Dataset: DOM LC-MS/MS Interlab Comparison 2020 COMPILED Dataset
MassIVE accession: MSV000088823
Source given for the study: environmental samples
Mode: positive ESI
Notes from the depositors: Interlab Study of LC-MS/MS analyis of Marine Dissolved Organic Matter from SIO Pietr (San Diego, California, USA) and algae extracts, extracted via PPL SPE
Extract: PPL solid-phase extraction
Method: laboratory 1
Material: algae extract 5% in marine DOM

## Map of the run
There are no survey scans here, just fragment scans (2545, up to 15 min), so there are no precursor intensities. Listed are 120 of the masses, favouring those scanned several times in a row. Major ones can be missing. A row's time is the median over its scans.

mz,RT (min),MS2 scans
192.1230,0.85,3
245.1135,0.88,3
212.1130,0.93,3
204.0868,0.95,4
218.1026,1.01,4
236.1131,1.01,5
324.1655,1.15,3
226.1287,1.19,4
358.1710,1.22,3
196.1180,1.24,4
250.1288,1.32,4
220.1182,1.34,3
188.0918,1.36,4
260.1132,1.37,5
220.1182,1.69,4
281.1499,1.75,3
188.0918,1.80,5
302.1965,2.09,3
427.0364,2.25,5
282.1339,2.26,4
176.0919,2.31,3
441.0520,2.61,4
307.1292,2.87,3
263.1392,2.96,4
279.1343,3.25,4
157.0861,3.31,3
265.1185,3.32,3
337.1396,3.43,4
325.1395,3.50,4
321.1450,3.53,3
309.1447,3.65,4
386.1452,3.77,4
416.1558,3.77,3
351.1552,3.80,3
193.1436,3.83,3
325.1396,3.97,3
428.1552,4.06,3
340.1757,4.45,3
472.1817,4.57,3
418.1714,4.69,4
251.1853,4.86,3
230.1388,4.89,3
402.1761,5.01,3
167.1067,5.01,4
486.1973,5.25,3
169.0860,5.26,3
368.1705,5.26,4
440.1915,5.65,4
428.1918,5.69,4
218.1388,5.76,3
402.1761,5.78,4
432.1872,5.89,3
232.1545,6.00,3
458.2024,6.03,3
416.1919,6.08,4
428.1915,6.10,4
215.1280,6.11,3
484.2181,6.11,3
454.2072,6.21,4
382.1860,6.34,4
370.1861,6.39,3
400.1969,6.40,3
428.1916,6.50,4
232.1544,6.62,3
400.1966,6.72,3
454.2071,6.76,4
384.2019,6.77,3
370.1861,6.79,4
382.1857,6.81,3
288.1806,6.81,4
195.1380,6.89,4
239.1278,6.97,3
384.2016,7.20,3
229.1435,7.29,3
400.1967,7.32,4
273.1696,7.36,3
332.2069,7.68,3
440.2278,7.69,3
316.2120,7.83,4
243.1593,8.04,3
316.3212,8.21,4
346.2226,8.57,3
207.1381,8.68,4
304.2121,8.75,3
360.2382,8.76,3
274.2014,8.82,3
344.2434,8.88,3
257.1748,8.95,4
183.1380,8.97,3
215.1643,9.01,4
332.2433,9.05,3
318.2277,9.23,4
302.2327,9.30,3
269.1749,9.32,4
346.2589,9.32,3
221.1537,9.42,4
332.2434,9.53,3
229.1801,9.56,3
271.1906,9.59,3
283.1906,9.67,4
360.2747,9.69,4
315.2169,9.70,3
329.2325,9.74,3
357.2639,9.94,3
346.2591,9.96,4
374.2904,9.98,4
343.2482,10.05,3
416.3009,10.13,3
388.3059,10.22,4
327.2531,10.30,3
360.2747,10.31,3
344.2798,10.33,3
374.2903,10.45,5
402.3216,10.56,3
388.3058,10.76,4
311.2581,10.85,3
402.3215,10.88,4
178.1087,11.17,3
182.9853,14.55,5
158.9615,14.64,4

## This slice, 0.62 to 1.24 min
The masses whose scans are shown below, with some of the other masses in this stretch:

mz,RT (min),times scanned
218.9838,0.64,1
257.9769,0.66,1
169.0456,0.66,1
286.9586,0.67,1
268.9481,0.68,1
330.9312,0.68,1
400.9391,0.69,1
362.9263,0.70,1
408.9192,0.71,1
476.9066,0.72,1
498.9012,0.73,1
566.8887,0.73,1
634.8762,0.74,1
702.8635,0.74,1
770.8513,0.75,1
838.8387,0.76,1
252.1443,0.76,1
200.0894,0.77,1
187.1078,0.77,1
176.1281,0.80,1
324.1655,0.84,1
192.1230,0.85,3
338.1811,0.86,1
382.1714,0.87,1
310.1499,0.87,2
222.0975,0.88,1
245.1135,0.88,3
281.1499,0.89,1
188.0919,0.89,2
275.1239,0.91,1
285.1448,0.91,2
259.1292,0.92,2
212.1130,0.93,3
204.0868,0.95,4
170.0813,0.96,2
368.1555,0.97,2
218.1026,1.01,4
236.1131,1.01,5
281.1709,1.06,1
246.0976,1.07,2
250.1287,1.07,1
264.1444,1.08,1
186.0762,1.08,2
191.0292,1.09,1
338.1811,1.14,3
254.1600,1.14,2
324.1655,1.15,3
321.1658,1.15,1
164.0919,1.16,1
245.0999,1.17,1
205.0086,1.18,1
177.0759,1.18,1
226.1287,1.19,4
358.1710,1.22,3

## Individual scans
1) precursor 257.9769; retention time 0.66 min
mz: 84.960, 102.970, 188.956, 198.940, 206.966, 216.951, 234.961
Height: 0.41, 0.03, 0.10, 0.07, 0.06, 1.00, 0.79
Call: Likely inorganic or metal-containing ion.

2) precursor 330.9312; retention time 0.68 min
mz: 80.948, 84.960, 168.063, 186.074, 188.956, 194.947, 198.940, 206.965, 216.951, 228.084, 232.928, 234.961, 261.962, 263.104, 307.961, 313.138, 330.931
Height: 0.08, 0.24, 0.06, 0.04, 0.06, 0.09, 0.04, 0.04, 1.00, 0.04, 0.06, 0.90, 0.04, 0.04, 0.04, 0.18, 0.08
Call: Likely inorganic or metal-containing ion.

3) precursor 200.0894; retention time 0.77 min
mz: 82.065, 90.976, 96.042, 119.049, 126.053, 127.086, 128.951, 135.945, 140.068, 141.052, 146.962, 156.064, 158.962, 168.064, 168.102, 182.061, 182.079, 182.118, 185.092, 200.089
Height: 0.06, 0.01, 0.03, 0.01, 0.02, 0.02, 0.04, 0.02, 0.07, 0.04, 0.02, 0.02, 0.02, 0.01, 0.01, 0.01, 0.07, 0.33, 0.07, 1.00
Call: Neutral losses: H2O to 182.079, C2H4O2 to 140.068. Low-mass fragments fit 127.086 C6H11N2O+.

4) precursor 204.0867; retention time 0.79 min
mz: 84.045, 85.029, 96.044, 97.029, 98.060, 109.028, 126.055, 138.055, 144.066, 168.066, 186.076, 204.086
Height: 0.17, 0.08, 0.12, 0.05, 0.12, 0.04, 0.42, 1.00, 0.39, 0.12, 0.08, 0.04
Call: The ion is C8H14NO5+. Class: Organooxygen compounds. May be an in-source fragment.
Peaks:
  m/z 204.086 C8H14NO5+ (precursor)
  m/z 186.076 C8H12NO4+
  m/z 168.066 C8H10NO3+
  m/z 144.066 C6H10NO3+
  m/z 138.055 C7H8NO2+
  m/z 126.055 C6H8NO2+
  m/z 109.028 C6H5O2+
  m/z 98.060 C5H8NO+
  m/z 97.029 C5H5O2+
  m/z 96.044 C5H6NO+
  m/z 85.029 C4H5O2+
  m/z 84.045 C4H6NO+

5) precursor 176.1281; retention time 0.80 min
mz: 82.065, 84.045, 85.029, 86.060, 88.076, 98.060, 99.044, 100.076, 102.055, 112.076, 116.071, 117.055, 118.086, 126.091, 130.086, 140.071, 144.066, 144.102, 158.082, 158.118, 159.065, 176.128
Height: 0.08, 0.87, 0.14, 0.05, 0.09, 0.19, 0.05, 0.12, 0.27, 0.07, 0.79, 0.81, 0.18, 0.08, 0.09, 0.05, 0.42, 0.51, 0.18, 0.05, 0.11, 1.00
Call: C8H18NO3+; most likely C8H17NO3 as [M+H]+. No structure assigned.
Peaks:
  m/z 176.128 C8H18NO3+ (precursor)
  m/z 158.118 C8H16NO2+
  m/z 144.102 C7H14NO2+
  m/z 130.086 C6H12NO2+
  m/z 126.091 C7H12NO+
  m/z 118.086 C5H12NO2+
  m/z 117.055 C5H9O3+
  m/z 116.071 C5H10NO2+
  m/z 112.076 C6H10NO+
  m/z 102.055 C4H8NO2+
  m/z 100.076 C5H10NO+
  m/z 99.044 C5H7O2+
  m/z 98.060 C5H8NO+
  m/z 88.076 C4H10NO+
  m/z 86.060 C4H8NO+
  m/z 85.029 C4H5O2+
  m/z 84.045 C4H6NO+
  m/z 82.065 C5H8N+

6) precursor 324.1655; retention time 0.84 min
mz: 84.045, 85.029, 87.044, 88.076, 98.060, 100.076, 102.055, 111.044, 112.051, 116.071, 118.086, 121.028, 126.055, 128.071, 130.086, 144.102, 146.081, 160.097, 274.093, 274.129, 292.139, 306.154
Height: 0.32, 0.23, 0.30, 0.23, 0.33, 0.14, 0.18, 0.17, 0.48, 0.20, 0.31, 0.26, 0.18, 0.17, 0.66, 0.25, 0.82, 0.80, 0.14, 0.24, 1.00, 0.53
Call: The ion is C13H26NO8+. Class: Organooxygen compounds.
Peaks:
  m/z 292.139 C12H22NO7+
  m/z 274.129 C12H20NO6+
  m/z 160.097 C7H14NO3+
  m/z 146.081 C6H12NO3+
  m/z 144.102 C7H14NO2+
  m/z 130.086 C6H12NO2+
  m/z 128.071 C6H10NO2+
  m/z 126.055 C6H8NO2+
  m/z 121.028 C7H5O2+
  m/z 118.086 C5H12NO2+
  m/z 116.071 C5H10NO2+
  m/z 111.044 C6H7O2+
  m/z 102.055 C4H8NO2+
  m/z 100.076 C5H10NO+
  m/z 98.060 C5H8NO+
  m/z 88.076 C4H10NO+
  m/z 87.044 C4H7O2+
  m/z 85.029 C4H5O2+
  m/z 84.045 C4H6NO+

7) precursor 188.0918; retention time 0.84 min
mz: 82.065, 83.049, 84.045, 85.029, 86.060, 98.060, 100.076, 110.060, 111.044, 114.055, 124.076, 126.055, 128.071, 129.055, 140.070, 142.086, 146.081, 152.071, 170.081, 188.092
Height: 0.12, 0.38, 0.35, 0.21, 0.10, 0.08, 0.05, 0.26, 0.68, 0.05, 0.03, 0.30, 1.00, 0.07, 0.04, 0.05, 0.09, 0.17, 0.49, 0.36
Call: The ion is C8H14NO4+. Class: Organooxygen compounds.
Peaks:
  m/z 188.092 C8H14NO4+ (precursor)
  m/z 170.081 C8H12NO3+
  m/z 152.071 C8H10NO2+
  m/z 146.081 C6H12NO3+
  m/z 142.086 C7H12NO2+
  m/z 140.070 C7H10NO2+
  m/z 129.055 C6H9O3+
  m/z 128.071 C6H10NO2+
  m/z 126.055 C6H8NO2+
  m/z 114.055 C5H8NO2+
  m/z 111.044 C6H7O2+
  m/z 110.060 C6H8NO+
  m/z 100.076 C5H10NO+
  m/z 98.060 C5H8NO+
  m/z 86.060 C4H8NO+
  m/z 85.029 C4H5O2+
  m/z 84.045 C4H6NO+
  m/z 83.049 C5H7O+
  m/z 82.065 C5H8N+

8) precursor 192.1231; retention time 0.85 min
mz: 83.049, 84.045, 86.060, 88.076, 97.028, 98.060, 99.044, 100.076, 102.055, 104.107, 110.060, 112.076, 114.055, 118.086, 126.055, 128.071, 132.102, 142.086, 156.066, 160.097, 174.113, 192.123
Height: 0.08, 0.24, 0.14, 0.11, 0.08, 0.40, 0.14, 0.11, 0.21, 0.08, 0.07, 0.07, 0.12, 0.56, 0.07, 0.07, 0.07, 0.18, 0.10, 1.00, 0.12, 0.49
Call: The ion is C8H18NO4+. Class: Organooxygen compounds.
Peaks:
  m/z 192.123 C8H18NO4+ (precursor)
  m/z 174.113 C8H16NO3+
  m/z 160.097 C7H14NO3+
  m/z 142.086 C7H12NO2+
  m/z 132.102 C6H14NO2+
  m/z 128.071 C6H10NO2+
  m/z 126.055 C6H8NO2+
  m/z 118.086 C5H12NO2+
  m/z 114.055 C5H8NO2+
  m/z 112.076 C6H10NO+
  m/z 110.060 C6H8NO+
  m/z 104.107 C5H14NO+
  m/z 102.055 C4H8NO2+
  m/z 100.076 C5H10NO+
  m/z 99.044 C5H7O2+
  m/z 98.060 C5H8NO+
  m/z 97.028 C5H5O2+
  m/z 88.076 C4H10NO+
  m/z 86.060 C4H8NO+
  m/z 84.045 C4H6NO+
  m/z 83.049 C5H7O+

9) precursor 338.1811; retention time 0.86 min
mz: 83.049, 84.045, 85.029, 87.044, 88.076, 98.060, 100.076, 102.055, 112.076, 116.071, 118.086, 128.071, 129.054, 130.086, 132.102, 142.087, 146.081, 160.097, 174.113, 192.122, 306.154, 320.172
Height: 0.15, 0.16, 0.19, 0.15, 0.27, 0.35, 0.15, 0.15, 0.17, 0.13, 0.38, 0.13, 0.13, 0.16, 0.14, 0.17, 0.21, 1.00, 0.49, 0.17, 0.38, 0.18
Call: The ion is C14H28NO8+.
Peaks:
  m/z 320.172 C14H26NO7+
  m/z 192.122 C8H18NO4+
  m/z 174.113 C8H16NO3+
  m/z 160.097 C7H14NO3+
  m/z 146.081 C6H12NO3+
  m/z 142.087 C7H12NO2+
  m/z 132.102 C6H14NO2+
  m/z 130.086 C6H12NO2+
  m/z 129.054 C6H9O3+
  m/z 128.071 C6H10NO2+
  m/z 118.086 C5H12NO2+
  m/z 116.071 C5H10NO2+
  m/z 112.076 C6H10NO+
  m/z 102.055 C4H8NO2+
  m/z 100.076 C5H10NO+
  m/z 98.060 C5H8NO+
  m/z 88.076 C4H10NO+
  m/z 87.044 C4H7O2+
  m/z 85.029 C4H5O2+
  m/z 84.045 C4H6NO+
  m/z 83.049 C5H7O+

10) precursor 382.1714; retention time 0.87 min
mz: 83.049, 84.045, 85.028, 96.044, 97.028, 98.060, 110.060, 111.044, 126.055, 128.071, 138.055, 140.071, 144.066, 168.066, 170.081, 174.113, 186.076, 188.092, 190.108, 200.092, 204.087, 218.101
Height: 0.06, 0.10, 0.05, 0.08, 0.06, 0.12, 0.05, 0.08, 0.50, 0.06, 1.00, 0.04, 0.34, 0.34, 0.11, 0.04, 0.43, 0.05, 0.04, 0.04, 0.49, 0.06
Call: C15H28NO10+; most likely C15H27NO10 as [M+H]+. No structure assigned. Class: Organooxygen compounds.
Peaks:
  m/z 204.087 C8H14NO5+
  m/z 200.092 C9H14NO4+
  m/z 190.108 C8H16NO4+
  m/z 188.092 C8H14NO4+
  m/z 186.076 C8H12NO4+
  m/z 174.113 C8H16NO3+
  m/z 170.081 C8H12NO3+
  m/z 168.066 C8H10NO3+
  m/z 144.066 C6H10NO3+
  m/z 140.071 C7H10NO2+
  m/z 138.055 C7H8NO2+
  m/z 128.071 C6H10NO2+
  m/z 126.055 C6H8NO2+
  m/z 111.044 C6H7O2+
  m/z 110.060 C6H8NO+
  m/z 98.060 C5H8NO+
  m/z 97.028 C5H5O2+
  m/z 96.044 C5H6NO+
  m/z 85.028 C4H5O2+
  m/z 84.045 C4H6NO+
  m/z 83.049 C5H7O+

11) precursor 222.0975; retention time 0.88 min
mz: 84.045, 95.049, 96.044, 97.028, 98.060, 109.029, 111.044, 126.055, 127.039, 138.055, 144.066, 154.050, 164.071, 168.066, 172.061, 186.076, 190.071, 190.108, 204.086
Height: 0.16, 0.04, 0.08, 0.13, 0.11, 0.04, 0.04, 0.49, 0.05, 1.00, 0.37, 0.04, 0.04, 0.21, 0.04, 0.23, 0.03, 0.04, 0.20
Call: N-acetylglucosamine, C8H15NO6, [M+H]+, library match (level 2). SMILES CC(O)=NC1C(O)OC(CO)C(O)C1O Alternative with the same formula: N-Acetyl-D-Mannosamine (CC(=O)NC(C=O)C(O)C(O)C(O)CO). Compound class: Organic oxygen compounds / Organooxygen compounds.
Peaks:
  m/z 204.086 C8H14NO5+
  m/z 186.076 C8H12NO4+
  m/z 168.066 C8H10NO3+
  m/z 144.066 C6H10NO3+
  m/z 138.055 C7H8NO2+
  m/z 127.039 C6H7O3+
  m/z 126.055 C6H8NO2+
  m/z 109.029 C6H5O2+
  m/z 98.060 C5H8NO+
  m/z 97.028 C5H5O2+
  m/z 96.044 C5H6NO+
  m/z 84.045 C4H6NO+

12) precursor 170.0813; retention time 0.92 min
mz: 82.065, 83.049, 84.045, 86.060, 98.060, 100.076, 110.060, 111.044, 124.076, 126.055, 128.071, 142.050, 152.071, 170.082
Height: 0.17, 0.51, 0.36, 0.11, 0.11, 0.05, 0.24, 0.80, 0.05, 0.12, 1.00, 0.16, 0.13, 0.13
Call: The ion is C8H12NO3+.
Peaks:
  m/z 170.082 C8H12NO3+ (precursor)
  m/z 152.071 C8H10NO2+
  m/z 142.050 C6H8NO3+
  m/z 128.071 C6H10NO2+
  m/z 126.055 C6H8NO2+
  m/z 124.076 C7H10NO+
  m/z 111.044 C6H7O2+
  m/z 110.060 C6H8NO+
  m/z 100.076 C5H10NO+
  m/z 98.060 C5H8NO+
  m/z 86.060 C4H8NO+
  m/z 84.045 C4H6NO+
  m/z 83.049 C5H7O+
  m/z 82.065 C5H8N+

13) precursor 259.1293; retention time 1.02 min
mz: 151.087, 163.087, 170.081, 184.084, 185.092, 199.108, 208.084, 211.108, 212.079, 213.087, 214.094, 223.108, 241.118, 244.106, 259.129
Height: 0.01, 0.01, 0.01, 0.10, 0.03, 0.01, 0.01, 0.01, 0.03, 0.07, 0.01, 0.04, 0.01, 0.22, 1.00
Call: C11H19N2O5+; most likely C11H18N2O5 as [M+H]+. No structure assigned.
Structure candidates for C11H18N2O5 [M+H]+, most likely first:
  aplysiapalythine C, CN=C1CC(O)(CO)CC(NCC(=O)O)=C1OC, p=0.29
  COC1=C(NC=C(O)CO)CC(O)(CO)CC1=N (in silico), p=0.06
  other, p=0.65
Peaks:
  m/z 259.129 C11H19N2O5+ (precursor)
  m/z 244.106 C10H16N2O5+•
  m/z 241.118 C11H17N2O4+
  m/z 223.108 C11H15N2O3+
  m/z 213.087 C9H13N2O4+
  m/z 212.079 C9H12N2O4+•
  m/z 211.108 C10H15N2O3+
  m/z 199.108 C9H15N2O3+
  m/z 185.092 C8H13N2O3+
  m/z 184.084 C8H12N2O3+•
  m/z 170.081 C8H12NO3+
  m/z 163.087 C9H11N2O+
  m/z 151.087 C8H11N2O+

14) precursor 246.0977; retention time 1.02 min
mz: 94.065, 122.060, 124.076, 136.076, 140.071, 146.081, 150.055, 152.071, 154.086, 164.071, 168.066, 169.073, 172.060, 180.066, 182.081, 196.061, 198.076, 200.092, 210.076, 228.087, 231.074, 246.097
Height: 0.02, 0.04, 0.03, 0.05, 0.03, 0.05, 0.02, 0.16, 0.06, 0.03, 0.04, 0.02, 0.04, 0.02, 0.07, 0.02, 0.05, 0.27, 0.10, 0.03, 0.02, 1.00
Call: [M+H]+ of C10H15NO6; best candidate, uncertain: Mycosporine glycine, COC1=C(NCC(=O)O)CC(O)(CO)CC1=O. Class: Carboxylic acids and derivatives.
Structure candidates for C10H15NO6 [M+H]+, most likely first:
  Mycosporine glycine, COC1=C(NCC(=O)O)CC(O)(CO)CC1=O, p=0.53
  other, p=0.47
Peaks:
  m/z 246.097 C10H16NO6+ (precursor)
  m/z 228.087 C10H14NO5+
  m/z 210.076 C10H12NO4+
  m/z 200.092 C9H14NO4+
  m/z 198.076 C9H12NO4+
  m/z 196.061 C9H10NO4+
  m/z 182.081 C9H12NO3+
  m/z 180.066 C9H10NO3+
  m/z 172.060 C7H10NO4+
  m/z 168.066 C8H10NO3+
  m/z 164.071 C9H10NO2+
  m/z 154.086 C8H12NO2+
  m/z 152.071 C8H10NO2+
  m/z 150.055 C8H8NO2+
  m/z 146.081 C6H12NO3+
  m/z 140.071 C7H10NO2+
  m/z 136.076 C8H10NO+
  m/z 124.076 C7H10NO+
  m/z 122.060 C7H8NO+
  m/z 94.065 C6H8N+

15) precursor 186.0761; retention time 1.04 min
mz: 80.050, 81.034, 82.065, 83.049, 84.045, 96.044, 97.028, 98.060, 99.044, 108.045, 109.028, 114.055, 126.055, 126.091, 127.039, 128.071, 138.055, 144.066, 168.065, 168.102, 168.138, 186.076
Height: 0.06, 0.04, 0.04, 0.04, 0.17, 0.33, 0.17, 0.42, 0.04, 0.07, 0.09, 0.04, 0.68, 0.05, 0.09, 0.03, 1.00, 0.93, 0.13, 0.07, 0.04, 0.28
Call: The ion is C8H12NO4+. May be an in-source fragment.
Peaks:
  m/z 186.076 C8H12NO4+ (precursor)
  m/z 168.065 C8H10NO3+
  m/z 144.066 C6H10NO3+
  m/z 138.055 C7H8NO2+
  m/z 127.039 C6H7O3+
  m/z 126.055 C6H8NO2+
  m/z 109.028 C6H5O2+
  m/z 108.045 C6H6NO+
  m/z 98.060 C5H8NO+
  m/z 97.028 C5H5O2+
  m/z 96.044 C5H6NO+
  m/z 84.045 C4H6NO+
  m/z 83.049 C5H7O+
  m/z 81.034 C5H5O+
  m/z 80.050 C5H6N+

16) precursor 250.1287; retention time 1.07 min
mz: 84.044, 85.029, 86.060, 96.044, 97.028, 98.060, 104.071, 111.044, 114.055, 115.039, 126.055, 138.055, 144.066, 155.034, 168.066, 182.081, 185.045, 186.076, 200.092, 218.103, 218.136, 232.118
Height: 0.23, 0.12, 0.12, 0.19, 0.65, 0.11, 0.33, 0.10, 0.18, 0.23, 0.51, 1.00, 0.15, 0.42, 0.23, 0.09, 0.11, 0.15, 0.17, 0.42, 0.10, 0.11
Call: C10H20NO6+; most likely C10H19NO6 as [M+H]+. No structure assigned. Class: Organooxygen compounds.
Peaks:
  m/z 232.118 C10H18NO5+
  m/z 218.103 C9H16NO5+
  m/z 200.092 C9H14NO4+
  m/z 186.076 C8H12NO4+
  m/z 182.081 C9H12NO3+
  m/z 168.066 C8H10NO3+
  m/z 155.034 C7H7O4+
  m/z 144.066 C6H10NO3+
  m/z 138.055 C7H8NO2+
  m/z 126.055 C6H8NO2+
  m/z 115.039 C5H7O3+
  m/z 114.055 C5H8NO2+
  m/z 111.044 C6H7O2+
  m/z 104.071 C4H10NO2+
  m/z 98.060 C5H8NO+
  m/z 97.028 C5H5O2+
  m/z 96.044 C5H6NO+
  m/z 86.060 C4H8NO+
  m/z 85.029 C4H5O2+
  m/z 84.044 C4H6NO+

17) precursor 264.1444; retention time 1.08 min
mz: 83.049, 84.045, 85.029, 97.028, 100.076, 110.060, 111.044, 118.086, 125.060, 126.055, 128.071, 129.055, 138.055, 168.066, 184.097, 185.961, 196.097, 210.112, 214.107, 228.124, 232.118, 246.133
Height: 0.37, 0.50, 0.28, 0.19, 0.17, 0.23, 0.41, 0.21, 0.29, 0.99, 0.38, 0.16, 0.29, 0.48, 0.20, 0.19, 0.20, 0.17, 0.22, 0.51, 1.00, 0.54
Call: C11H22NO6+; most likely C11H21NO6 as [M+H]+. No structure assigned.
Peaks:
  m/z 246.133 C11H20NO5+
  m/z 232.118 C10H18NO5+
  m/z 228.124 C11H18NO4+
  m/z 214.107 C10H16NO4+
  m/z 210.112 C11H16NO3+
  m/z 196.097 C10H14NO3+
  m/z 184.097 C9H14NO3+
  m/z 168.066 C8H10NO3+
  m/z 138.055 C7H8NO2+
  m/z 129.055 C6H9O3+
  m/z 128.071 C6H10NO2+
  m/z 126.055 C6H8NO2+
  m/z 125.060 C7H9O2+
  m/z 118.086 C5H12NO2+
  m/z 111.044 C6H7O2+
  m/z 110.060 C6H8NO+
  m/z 100.076 C5H10NO+
  m/z 97.028 C5H5O2+
  m/z 85.029 C4H5O2+
  m/z 84.045 C4H6NO+
  m/z 83.049 C5H7O+

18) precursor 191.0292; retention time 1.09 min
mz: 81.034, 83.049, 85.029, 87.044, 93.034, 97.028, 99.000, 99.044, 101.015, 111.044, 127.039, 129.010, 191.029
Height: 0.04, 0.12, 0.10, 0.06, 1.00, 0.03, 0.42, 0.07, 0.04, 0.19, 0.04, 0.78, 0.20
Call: Tentative formulas, best first: C7H12O2PS+ 0.13.

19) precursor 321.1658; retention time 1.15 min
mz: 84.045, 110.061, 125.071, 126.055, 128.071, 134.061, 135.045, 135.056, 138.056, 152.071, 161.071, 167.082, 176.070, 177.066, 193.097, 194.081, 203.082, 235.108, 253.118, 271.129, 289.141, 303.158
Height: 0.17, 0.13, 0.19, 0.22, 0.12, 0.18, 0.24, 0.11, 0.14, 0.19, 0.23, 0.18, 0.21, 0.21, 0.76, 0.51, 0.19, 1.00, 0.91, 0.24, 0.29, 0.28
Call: C13H25N2O7+; most likely C13H24N2O7 as [M+H]+. No structure assigned.
Peaks:
  m/z 289.141 C12H21N2O6+
  m/z 271.129 C12H19N2O5+
  m/z 253.118 C12H17N2O4+
  m/z 235.108 C12H15N2O3+
  m/z 203.082 C11H11N2O2+
  m/z 194.081 C10H12NO3+
  m/z 193.097 C10H13N2O2+
  m/z 176.070 C10H10NO2+
  m/z 167.082 C8H11N2O2+
  m/z 161.071 C9H9N2O+
  m/z 152.071 C8H10NO2+
  m/z 138.056 C7H8NO2+
  m/z 135.056 C7H7N2O+
  m/z 135.045 C8H7O2+
  m/z 134.061 C8H8NO+
  m/z 128.071 C6H10NO2+
  m/z 126.055 C6H8NO2+
  m/z 125.071 C6H9N2O+
  m/z 110.061 C6H8NO+
  m/z 84.045 C4H6NO+

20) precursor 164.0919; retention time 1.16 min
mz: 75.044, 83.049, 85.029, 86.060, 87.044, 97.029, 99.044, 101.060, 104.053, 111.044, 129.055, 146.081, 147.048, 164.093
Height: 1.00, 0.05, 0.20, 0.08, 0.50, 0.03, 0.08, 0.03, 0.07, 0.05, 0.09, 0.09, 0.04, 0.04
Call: The ion is C6H14NO4+. Class: Organooxygen compounds.
Peaks:
  m/z 164.093 C6H14NO4+ (precursor)
  m/z 146.081 C6H12NO3+
  m/z 129.055 C6H9O3+
  m/z 111.044 C6H7O2+
  m/z 99.044 C5H7O2+
  m/z 87.044 C4H7O2+
  m/z 86.060 C4H8NO+
  m/z 85.029 C4H5O2+
  m/z 83.049 C5H7O+
  m/z 75.044 C3H7O2+

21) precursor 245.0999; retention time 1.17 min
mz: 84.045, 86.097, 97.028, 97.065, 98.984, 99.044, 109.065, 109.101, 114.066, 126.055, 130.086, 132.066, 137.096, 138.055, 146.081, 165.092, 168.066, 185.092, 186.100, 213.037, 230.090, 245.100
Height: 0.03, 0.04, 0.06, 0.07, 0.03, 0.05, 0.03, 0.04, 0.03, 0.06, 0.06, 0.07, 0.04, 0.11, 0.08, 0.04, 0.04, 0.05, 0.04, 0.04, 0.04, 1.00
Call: Low-mass fragments fit 168.066 C8H10NO3+, 138.055 C7H8NO2+, 126.055 C6H8NO2+, 114.066 C4H8N3O+, 109.065 C7H9O+, 86.097 C5H12N+, 84.045 C4H6NO+.

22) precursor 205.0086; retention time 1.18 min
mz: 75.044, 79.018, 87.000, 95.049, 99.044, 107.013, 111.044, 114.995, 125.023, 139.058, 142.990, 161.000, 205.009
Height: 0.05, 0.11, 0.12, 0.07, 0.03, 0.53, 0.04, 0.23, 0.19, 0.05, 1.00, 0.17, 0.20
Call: Likely calcium adduct ion: CaC5H11NO3S+.

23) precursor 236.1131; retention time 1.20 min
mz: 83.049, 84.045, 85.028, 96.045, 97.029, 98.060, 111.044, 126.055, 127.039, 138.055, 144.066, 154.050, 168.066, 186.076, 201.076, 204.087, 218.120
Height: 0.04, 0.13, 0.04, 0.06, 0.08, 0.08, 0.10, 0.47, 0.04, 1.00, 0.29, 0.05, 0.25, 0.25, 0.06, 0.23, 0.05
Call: Likely Methyl 2-acetamido-2-deoxy-glucopyranoside, COC1OC(CO)C(O)C(O)C1NC(C)=O or a close isomer (C9H17NO6, [M+H]+). Class: Organooxygen compounds.
Peaks:
  m/z 204.087 C8H14NO5+
  m/z 201.076 C9H13O5+
  m/z 186.076 C8H12NO4+
  m/z 168.066 C8H10NO3+
  m/z 154.050 C7H8NO3+
  m/z 144.066 C6H10NO3+
  m/z 138.055 C7H8NO2+
  m/z 126.055 C6H8NO2+
  m/z 111.044 C6H7O2+
  m/z 98.060 C5H8NO+
  m/z 97.029 C5H5O2+
  m/z 96.045 C5H6NO+
  m/z 84.045 C4H6NO+

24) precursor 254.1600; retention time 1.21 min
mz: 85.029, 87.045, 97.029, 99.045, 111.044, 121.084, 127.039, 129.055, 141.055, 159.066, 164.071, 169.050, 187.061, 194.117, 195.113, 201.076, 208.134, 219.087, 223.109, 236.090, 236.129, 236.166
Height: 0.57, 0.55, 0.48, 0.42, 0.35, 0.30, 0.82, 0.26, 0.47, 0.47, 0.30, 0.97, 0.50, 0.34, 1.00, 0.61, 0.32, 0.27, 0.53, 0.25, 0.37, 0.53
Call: Ion formula probably C10H24NO6+. The call may need more than this one scan.

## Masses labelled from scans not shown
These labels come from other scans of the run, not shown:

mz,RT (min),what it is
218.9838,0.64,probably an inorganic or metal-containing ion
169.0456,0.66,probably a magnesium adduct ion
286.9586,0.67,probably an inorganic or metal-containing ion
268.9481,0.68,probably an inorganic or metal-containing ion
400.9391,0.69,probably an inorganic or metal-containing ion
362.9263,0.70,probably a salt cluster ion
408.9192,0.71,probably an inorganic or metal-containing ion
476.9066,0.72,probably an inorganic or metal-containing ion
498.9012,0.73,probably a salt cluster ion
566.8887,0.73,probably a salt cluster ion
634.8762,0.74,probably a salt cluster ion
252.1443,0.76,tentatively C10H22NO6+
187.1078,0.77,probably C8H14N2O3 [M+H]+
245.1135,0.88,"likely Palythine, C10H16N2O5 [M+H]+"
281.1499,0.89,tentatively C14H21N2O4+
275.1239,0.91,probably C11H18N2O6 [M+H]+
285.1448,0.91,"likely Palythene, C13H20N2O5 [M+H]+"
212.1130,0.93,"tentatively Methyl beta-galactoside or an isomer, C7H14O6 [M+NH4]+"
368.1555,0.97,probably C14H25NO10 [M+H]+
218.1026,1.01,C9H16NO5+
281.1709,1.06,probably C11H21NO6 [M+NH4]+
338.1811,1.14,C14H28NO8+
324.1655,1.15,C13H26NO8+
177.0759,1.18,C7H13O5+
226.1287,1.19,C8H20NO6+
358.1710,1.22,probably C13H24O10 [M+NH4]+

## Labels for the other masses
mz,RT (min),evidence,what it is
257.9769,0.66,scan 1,probably an inorganic or metal-containing ion
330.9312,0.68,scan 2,probably an inorganic or metal-containing ion
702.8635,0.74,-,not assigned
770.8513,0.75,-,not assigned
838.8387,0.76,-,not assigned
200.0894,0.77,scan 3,not assigned
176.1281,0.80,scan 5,probably C8H17NO3 [M+H]+
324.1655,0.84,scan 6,C13H26NO8+
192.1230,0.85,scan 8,C8H18NO4+
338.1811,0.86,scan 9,C14H28NO8+
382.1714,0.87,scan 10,probably C15H27NO10 [M+H]+
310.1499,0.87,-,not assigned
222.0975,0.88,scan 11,"putatively N-acetylglucosamine or an isomer, C8H15NO6 [M+H]+"
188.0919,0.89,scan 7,C8H14NO4+
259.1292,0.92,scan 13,probably C11H18N2O5 [M+H]+
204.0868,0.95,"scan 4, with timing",probably [M+H-H2O]+ of the molecule that gives 222.0975 (putatively N-acetylglucosamine or an isomer)
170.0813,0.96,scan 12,C8H12NO3+
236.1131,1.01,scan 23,"likely Methyl 2-acetamido-2-deoxy-glucopyranoside or an isomer, C9H17NO6 [M+H]+"
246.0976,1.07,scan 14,"tentatively Mycosporine glycine, C10H15NO6 [M+H]+"
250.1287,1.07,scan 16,probably C10H19NO6 [M+H]+
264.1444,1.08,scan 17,probably C11H21NO6 [M+H]+
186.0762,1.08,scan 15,C8H12NO4+
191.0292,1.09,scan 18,not assigned
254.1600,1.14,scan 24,tentatively C10H24NO6+
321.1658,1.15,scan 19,probably C13H24N2O7 [M+H]+
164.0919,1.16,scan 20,C6H14NO4+
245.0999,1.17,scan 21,not assigned
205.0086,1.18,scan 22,probably a calcium adduct ion

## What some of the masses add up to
- At 0.88 min, 2 masses probably come from one molecule, putatively N-acetylglucosamine or an isomer (C8H15NO6): 222.0975 [M+H]+ and 204.0868 [M+H-H2O]+.